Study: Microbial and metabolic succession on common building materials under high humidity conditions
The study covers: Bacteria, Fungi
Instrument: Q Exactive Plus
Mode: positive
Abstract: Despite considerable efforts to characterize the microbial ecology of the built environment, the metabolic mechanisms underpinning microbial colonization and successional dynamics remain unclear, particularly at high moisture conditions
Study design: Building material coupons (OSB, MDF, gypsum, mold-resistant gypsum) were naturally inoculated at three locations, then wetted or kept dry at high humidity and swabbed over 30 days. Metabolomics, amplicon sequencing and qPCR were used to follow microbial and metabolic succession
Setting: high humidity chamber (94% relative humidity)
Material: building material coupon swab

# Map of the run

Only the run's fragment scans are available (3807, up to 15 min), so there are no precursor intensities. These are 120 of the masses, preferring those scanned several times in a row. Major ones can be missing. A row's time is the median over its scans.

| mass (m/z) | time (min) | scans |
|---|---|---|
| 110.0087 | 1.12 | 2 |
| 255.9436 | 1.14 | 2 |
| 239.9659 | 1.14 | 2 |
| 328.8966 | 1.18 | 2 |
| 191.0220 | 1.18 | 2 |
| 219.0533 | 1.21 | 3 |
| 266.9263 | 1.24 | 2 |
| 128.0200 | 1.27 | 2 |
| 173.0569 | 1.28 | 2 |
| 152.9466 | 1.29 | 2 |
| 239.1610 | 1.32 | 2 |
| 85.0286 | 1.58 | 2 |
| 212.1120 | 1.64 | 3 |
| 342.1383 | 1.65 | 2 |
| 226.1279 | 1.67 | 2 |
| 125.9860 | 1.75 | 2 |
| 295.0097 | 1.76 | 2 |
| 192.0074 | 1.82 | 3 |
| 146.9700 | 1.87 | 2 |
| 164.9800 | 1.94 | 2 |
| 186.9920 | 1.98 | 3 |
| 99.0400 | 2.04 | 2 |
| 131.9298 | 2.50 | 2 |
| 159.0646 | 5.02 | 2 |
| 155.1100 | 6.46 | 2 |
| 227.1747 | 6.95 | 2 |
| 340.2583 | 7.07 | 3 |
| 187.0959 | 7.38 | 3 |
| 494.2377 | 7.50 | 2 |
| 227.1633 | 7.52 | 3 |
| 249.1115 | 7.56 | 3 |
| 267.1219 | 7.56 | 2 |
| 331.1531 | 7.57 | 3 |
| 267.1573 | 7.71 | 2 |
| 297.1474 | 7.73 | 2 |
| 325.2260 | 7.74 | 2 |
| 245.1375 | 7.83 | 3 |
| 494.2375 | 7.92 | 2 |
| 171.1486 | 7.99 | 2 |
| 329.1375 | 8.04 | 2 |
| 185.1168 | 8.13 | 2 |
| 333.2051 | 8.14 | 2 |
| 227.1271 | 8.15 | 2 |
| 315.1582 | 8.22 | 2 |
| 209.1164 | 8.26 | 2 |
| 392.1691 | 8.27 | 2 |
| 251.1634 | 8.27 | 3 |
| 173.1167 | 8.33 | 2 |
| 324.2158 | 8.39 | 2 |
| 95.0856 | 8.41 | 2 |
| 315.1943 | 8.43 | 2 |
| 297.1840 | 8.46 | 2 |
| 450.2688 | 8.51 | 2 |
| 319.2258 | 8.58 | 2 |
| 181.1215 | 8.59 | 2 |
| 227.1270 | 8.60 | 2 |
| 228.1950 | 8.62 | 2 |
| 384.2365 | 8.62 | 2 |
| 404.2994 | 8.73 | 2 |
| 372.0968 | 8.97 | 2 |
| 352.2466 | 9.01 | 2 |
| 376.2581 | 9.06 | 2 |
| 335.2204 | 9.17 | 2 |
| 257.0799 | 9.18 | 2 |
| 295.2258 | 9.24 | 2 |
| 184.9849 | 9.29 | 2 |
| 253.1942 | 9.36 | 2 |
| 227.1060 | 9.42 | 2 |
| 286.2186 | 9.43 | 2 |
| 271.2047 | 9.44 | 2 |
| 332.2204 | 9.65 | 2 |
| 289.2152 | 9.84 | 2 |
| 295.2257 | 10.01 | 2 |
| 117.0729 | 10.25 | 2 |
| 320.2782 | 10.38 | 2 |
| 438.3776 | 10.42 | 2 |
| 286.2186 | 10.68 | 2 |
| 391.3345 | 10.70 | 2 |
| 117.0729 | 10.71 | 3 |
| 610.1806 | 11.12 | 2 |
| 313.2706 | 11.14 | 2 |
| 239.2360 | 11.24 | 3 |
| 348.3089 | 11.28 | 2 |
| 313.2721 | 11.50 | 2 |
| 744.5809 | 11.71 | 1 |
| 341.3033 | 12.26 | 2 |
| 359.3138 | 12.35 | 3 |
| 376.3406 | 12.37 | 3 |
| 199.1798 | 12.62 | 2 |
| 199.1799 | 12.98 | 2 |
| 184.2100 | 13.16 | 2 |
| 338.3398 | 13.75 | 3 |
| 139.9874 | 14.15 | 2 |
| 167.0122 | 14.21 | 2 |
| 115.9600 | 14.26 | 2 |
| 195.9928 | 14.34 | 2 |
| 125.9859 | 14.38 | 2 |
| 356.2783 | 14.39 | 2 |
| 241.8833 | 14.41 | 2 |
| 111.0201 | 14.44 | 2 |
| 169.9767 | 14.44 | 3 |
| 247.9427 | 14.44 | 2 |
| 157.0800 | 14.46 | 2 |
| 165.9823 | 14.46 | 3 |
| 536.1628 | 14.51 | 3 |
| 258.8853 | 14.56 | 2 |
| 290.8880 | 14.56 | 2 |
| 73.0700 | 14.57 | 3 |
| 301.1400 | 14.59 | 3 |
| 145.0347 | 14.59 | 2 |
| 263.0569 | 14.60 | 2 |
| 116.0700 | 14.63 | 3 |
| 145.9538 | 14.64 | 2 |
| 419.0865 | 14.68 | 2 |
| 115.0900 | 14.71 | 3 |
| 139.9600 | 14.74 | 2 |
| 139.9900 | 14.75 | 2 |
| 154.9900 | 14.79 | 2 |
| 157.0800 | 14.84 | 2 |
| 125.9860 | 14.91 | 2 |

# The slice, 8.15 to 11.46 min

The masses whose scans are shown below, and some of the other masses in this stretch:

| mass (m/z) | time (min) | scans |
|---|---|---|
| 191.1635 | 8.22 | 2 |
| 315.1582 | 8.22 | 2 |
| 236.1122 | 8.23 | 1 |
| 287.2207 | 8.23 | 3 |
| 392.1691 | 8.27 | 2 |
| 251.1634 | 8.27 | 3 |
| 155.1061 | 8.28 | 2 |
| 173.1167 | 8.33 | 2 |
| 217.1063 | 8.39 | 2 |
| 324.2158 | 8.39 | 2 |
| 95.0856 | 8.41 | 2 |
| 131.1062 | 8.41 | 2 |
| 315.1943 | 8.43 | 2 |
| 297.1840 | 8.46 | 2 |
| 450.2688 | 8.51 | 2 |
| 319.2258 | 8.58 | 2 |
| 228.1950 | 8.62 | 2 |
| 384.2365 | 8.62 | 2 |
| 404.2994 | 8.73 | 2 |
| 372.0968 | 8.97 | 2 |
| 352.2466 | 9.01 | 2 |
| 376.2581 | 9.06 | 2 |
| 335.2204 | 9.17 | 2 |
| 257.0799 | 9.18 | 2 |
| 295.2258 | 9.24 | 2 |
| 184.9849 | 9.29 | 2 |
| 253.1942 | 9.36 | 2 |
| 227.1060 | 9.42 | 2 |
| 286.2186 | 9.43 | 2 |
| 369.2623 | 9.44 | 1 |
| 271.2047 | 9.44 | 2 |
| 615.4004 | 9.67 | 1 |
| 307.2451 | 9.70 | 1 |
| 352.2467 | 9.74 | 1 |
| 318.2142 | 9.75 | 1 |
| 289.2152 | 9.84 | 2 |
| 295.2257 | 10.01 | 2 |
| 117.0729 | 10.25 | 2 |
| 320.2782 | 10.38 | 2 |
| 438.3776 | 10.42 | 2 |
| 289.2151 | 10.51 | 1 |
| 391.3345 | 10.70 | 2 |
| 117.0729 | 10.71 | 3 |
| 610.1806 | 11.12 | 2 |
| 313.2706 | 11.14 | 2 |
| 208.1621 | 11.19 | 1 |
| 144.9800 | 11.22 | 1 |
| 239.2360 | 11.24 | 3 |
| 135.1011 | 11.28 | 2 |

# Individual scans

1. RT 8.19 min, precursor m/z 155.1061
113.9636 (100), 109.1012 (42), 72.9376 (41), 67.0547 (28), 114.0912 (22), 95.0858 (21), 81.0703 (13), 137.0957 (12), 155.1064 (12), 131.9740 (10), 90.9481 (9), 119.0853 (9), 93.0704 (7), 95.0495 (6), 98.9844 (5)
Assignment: C9H15O2+; most likely C9H14O2 as [M+H]+. No structure assigned. Some main peaks are unassigned, so the spectrum may be mixed.

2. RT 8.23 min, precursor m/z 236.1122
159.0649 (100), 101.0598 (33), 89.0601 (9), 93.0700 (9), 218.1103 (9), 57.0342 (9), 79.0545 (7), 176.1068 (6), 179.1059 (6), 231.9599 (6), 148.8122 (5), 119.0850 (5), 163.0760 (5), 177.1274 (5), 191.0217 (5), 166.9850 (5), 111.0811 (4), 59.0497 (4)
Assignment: Likely triacetin, CC(=O)OCC(COC(C)=O)OC(C)=O (C9H14O6, [M+NH4]+). (p = 0.72). Likely class: Carboxylic acids and derivatives.
Assigned peaks: 159.0649: C7H11O4+ (C2H7NO2 lost); 111.0811: C7H11O+; 101.0598: C5H9O2+; 93.0700: C7H9+; 89.0601: C4H9O2+; 79.0545: C6H7+; 59.0497: C3H7O+; 57.0342: C3H5O+
Possible structures for C9H14O6 [M+NH4]+ (probability): 0.72 triacetin, CC(=O)OCC(COC(C)=O)OC(C)=O; 0.06 1,1-diacetyloxypropan-2-yl acetate, CC(=O)OC(C)C(OC(C)=O)OC(C)=O; 0.22 other

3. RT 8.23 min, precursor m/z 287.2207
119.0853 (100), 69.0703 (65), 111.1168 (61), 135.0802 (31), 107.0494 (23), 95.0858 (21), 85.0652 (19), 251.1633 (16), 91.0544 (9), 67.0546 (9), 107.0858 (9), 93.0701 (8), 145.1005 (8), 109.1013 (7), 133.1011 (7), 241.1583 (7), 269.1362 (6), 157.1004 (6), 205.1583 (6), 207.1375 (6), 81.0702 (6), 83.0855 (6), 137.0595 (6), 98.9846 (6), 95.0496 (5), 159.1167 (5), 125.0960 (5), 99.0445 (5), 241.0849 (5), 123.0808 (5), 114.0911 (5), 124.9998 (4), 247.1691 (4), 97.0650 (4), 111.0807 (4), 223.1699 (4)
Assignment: C16H31O4+; most likely C16H30O4 as [M+H]+. No structure assigned. (p = 0.80).
Assigned peaks: 223.1699: C14H23O2+; 207.1375: C13H19O2+; 205.1583: C14H21O+; 157.1004: C12H13+; 145.1005: C11H13+; 137.0595: C8H9O2+; 135.0802: C9H11O+; 133.1011: C10H13+; 125.0960: C8H13O+; 123.0808: C8H11O+; 119.0853: C9H11+; 111.1168: C8H15+; 111.0807: C7H11O+; 109.1013: C8H13+; 107.0858: C8H11+; 107.0494: C7H7O+; 99.0445: C5H7O2+; 97.0650: C6H9O+; 95.0858: C7H11+; 95.0496: C6H7O+; 93.0701: C7H9+; 91.0544: C7H7+; 85.0652: C5H9O+; 83.0855: C6H11+; 81.0702: C6H9+; 69.0703: C5H9+; 67.0546: C5H7+

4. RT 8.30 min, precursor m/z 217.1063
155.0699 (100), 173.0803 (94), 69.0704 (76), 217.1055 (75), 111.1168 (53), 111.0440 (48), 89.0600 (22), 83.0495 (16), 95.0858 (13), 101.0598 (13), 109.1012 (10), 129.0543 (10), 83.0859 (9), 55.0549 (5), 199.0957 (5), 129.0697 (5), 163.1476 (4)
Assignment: C10H17O5+; most likely C10H16O5 as [M+H]+. No structure assigned. (p = 0.86).
Assigned peaks: 217.1055: C10H17O5+ (precursor); 199.0957: C10H15O4+ (H2O lost); 173.0803: C8H13O4+ (C2H4O lost); 155.0699: C8H11O3+ (C2H6O2 lost); 129.0543: C6H9O3+ (C4H8O2 lost); 111.1168: C8H15+; 111.0440: C6H7O2+; 109.1012: C8H13+; 101.0598: C5H9O2+; 95.0858: C7H11+; 89.0600: C4H9O2+; 83.0859: C6H11+; 83.0495: C5H7O+; 69.0704: C5H9+; 55.0549: C4H7+

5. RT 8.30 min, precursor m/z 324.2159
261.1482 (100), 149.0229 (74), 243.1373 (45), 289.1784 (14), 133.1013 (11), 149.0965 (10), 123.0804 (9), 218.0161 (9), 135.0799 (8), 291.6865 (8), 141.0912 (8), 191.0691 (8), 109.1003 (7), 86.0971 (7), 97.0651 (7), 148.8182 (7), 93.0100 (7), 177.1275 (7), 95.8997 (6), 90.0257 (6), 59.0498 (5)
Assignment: C18H30NO4+; most likely C18H26O4 as [M+NH4]+. No structure assigned. (p = 0.79).
Assigned peaks: 289.1784: C18H25O3+ (H2O + NH3 lost); 261.1482: C16H21O3+; 243.1373: C16H19O2+; 177.1275: C12H17O+; 149.0965: C10H13O+; 149.0229: C8H5O3+; 141.0912: C8H13O2+; 135.0799: C9H11O+; 133.1013: C10H13+; 123.0804: C8H11O+; 109.1003: C8H13+; 97.0651: C6H9O+; 59.0498: C3H7O+
Possible structures for C18H26O4 [M+NH4]+ (probability): 0.18 10-(2-ethylphenoxy)-10-oxodecanoic acid, CCc1ccccc1OC(=O)CCCCCCCCC(=O)O; 0.03 1-O-ethyl 10-O-phenyl decanedioate, CCOC(=O)CCCCCCCCC(=O)Oc1ccccc1; 0.79 other

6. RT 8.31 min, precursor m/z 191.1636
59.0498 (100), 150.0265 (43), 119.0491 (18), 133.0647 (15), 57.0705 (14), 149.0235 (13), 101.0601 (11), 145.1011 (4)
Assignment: Tentative composition C10H23O3+. (p = 0.52).
Assigned peaks: 101.0601: C5H9O2+; 59.0498: C3H7O+; 57.0705: C4H9+
Possible structures for C10H22O3 [M+H]+ (probability): 0.27 1-(1-butoxypropan-2-yloxy)propan-2-ol, CCCCOCC(C)OCC(C)O; 0.73 other

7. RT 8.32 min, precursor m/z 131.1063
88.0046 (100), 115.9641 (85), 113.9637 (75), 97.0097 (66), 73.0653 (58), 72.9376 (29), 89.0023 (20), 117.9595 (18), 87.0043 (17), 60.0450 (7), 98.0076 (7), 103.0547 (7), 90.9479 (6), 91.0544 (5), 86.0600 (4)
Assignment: C7H15O2+; most likely C7H14O2 as [M+H]+. No structure assigned. Some main peaks are unassigned, so the spectrum may be mixed.

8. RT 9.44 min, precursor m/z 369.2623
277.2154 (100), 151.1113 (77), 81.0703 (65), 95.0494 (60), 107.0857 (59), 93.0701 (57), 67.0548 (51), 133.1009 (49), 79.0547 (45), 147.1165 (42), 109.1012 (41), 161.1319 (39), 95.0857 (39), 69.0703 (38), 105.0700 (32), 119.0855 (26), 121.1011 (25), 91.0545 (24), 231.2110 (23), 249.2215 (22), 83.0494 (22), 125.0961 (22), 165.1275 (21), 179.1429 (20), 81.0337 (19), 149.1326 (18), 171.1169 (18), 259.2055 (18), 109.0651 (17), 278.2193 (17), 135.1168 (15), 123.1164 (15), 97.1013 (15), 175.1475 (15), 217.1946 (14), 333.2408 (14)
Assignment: Likely the lipid MG 18:3;O (C21H36O5, [M+H]+). (p = 0.72).
Assigned peaks: 333.2408: C21H33O3+ (2 H2O lost); 277.2154: C18H29O2+ (C3H8O3 lost); 259.2055: C18H27O+; 249.2215: C17H29O+; 231.2110: C17H27+; 217.1946: C16H25+; 179.1429: C12H19O+; 175.1475: C13H19+; 171.1169: C13H15+; 165.1275: C11H17O+; 161.1319: C12H17+; 151.1113: C10H15O+; 149.1326: C11H17+; 147.1165: C11H15+; 135.1168: C10H15+; 133.1009: C10H13+; 125.0961: C8H13O+; 123.1164: C9H15+; 121.1011: C9H13+; 119.0855: C9H11+; 109.1012: C8H13+; 109.0651: C7H9O+; 107.0857: C8H11+; 105.0700: C8H9+; 97.1013: C7H13+; 95.0857: C7H11+; 95.0494: C6H7O+; 93.0701: C7H9+; 91.0545: C7H7+; 83.0494: C5H7O+; 81.0703: C6H9+; 81.0337: C5H5O+; 79.0547: C6H7+; 69.0703: C5H9+; 67.0548: C5H7+

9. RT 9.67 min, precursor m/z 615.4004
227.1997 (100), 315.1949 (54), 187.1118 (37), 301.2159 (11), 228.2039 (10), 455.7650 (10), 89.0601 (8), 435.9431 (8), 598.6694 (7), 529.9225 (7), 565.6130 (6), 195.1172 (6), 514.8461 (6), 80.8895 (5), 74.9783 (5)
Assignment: Tentative formulas, best first: C33H60O8P+ 0.52; C40H55O5+ 0.12. The first would be C33H59O8P as [M+H]+. Assuming C33H60O8P+: peaks explained: 315.1949 C20H27O3+, 301.2159 C20H29O2+, 227.1997 C14H27O2+, 195.1172 C15H15+, 187.1118 C13H15O+.

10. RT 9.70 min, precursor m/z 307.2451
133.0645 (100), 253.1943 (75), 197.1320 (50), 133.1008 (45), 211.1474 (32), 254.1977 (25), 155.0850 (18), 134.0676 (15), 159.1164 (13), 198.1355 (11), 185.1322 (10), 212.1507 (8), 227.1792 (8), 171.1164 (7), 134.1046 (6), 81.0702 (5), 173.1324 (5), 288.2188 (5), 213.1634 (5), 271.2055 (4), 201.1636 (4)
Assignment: C19H32NO2+; most likely C19H28O2 as [M+NH4]+. No structure assigned. What was isolated is the M+1 isotope of that ion. (p = 0.84)

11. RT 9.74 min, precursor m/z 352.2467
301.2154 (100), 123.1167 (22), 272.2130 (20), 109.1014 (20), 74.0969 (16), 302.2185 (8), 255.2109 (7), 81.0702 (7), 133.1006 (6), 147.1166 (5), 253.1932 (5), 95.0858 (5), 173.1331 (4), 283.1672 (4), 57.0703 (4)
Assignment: C20H34NO4+; most likely C20H30O4 as [M+NH4]+. No structure assigned.

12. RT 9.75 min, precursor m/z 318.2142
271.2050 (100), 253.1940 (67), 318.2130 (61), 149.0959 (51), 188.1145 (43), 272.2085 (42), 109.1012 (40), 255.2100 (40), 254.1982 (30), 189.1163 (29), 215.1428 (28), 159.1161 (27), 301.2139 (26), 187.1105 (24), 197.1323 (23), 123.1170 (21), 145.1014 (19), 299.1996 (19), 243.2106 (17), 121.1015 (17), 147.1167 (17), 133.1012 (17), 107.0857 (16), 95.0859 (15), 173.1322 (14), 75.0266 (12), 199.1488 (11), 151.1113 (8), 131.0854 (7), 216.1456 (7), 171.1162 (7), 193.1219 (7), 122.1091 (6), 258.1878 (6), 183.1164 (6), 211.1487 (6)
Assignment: Low-mass fragments fit 147.1167 C11H15+, 133.1012 C10H13+, 123.1170 C9H15+, 121.1015 C9H13+, 109.1012 C8H13+, 107.0857 C8H11+, 95.0859 C7H11+.

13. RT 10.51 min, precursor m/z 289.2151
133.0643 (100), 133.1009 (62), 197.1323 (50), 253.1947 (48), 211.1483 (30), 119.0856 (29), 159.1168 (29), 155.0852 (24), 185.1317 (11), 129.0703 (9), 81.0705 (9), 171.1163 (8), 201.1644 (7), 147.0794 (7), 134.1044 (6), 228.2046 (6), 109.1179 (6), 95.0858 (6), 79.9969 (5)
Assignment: C19H29O2+; most likely C19H28O2 as [M+H]+. No structure assigned. (p = 0.88).
Assigned peaks: 253.1947: C19H25+ (2 H2O lost); 211.1483: C16H19+; 201.1644: C15H21+ (C4H8O2 lost); 185.1317: C14H17+; 171.1163: C13H15+; 159.1168: C12H15+; 155.0852: C12H11+; 147.0794: C10H11O+; 133.1009: C10H13+; 133.0643: C9H9O+; 129.0703: C10H9+; 119.0856: C9H11+; 95.0858: C7H11+; 81.0705: C6H9+

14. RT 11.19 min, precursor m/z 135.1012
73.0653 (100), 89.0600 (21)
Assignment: Likely 2-(2-Ethoxyethoxy)ethanol, CCOCCOCCO (C6H14O3, [M+H]+). (p = 0.80). Likely class: Organooxygen compounds.
Assigned peaks: 89.0600: C4H9O2+ (C2H6O lost); 73.0653: C4H9O+ (C2H6O2 lost)
Possible structures for C6H14O3 [M+H]+ (probability): 0.80 2-(2-Ethoxyethoxy)ethanol, CCOCCOCCO; 0.20 other

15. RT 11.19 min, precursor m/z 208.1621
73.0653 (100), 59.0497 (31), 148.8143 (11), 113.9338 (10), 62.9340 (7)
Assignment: C10H23O4+; most likely C10H22O4 as [M+H]+. No structure assigned. What was isolated is the M+1 isotope of that ion. (p = 0.78)

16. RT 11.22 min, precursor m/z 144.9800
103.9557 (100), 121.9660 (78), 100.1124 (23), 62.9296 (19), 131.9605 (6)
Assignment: Likely inorganic or metal-containing ion. (p = 0.80)

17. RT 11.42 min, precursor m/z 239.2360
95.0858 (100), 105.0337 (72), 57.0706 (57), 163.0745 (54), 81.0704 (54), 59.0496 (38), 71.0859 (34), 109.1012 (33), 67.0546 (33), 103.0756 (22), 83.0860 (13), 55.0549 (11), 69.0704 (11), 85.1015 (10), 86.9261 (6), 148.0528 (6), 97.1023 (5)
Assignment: Ion formula C16H31O+; adduct and structure open. (p = 1.00).
Assigned peaks: 109.1012: C8H13+; 95.0858: C7H11+; 85.1015: C6H13+; 83.0860: C6H11+; 81.0704: C6H9+; 71.0859: C5H11+; 69.0704: C5H9+; 67.0546: C5H7+; 59.0496: C3H7O+; 57.0706: C4H9+; 55.0549: C4H7+

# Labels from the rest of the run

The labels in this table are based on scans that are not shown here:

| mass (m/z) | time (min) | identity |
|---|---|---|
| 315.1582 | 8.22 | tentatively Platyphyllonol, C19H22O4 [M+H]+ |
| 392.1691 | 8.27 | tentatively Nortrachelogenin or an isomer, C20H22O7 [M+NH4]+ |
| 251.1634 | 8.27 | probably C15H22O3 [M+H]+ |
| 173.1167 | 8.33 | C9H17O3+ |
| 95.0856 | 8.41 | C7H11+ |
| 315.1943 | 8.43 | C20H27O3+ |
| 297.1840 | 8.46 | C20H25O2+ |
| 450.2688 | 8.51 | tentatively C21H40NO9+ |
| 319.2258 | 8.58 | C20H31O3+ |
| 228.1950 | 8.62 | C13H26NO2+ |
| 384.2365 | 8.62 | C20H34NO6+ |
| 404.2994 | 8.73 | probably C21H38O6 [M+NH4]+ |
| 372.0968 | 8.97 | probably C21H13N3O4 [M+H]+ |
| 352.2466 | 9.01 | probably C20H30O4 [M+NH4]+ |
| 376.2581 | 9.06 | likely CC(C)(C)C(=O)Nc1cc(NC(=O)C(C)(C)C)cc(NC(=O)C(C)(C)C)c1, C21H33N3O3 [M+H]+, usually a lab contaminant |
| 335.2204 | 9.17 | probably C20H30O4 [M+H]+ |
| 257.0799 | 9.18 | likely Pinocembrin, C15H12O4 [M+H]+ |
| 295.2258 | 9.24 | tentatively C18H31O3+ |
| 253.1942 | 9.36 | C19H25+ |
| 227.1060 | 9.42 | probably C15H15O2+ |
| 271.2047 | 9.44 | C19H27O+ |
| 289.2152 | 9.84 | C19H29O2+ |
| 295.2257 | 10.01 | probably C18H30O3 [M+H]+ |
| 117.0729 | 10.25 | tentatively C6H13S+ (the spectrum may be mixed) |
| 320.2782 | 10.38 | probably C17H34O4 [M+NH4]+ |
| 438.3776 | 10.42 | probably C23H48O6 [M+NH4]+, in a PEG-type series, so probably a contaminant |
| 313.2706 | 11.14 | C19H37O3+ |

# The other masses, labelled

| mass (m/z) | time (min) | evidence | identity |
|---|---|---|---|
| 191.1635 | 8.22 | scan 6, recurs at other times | tentatively C10H23O3+ (perhaps background, or a peak's tail) |
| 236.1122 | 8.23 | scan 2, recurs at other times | likely triacetin, C9H14O6 [M+NH4]+ (perhaps background, or a peak's tail) |
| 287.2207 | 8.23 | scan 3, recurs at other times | probably C16H30O4 [M+H]+ (perhaps background, or a peak's tail) |
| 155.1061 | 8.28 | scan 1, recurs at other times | probably C9H14O2 [M+H]+ (the spectrum may be mixed) (perhaps background, or a peak's tail) |
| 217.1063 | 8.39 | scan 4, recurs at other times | probably C10H16O5 [M+H]+ (perhaps background, or a peak's tail) |
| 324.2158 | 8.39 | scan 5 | probably C18H26O4 [M+NH4]+ |
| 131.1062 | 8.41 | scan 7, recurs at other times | probably C7H14O2 [M+H]+ (the spectrum may be mixed) (perhaps background, or a peak's tail) |
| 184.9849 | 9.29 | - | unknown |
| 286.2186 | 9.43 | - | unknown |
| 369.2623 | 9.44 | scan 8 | likely MG 18:3;O, C21H36O5 [M+H]+ |
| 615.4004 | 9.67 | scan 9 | unknown |
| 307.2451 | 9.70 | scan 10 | perhaps an isotope peak of C19H32NO2+ |
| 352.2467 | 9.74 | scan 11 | probably C20H30O4 [M+NH4]+ |
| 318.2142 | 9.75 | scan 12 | unknown |
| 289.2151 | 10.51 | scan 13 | probably C19H28O2 [M+H]+ |
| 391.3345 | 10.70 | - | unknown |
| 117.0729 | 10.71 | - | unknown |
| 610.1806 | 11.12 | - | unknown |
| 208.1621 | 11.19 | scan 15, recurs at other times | perhaps an isotope peak of C10H23O4+ (perhaps background, or a peak's tail) |
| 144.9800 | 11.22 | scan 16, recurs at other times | probably an inorganic or metal-containing ion (perhaps background, or a peak's tail) |
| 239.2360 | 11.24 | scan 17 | C16H31O+ |
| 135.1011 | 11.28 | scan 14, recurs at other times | likely 2-(2-Ethoxyethoxy)ethanol, C6H14O3 [M+H]+, usually a lab contaminant (perhaps background, or a peak's tail) |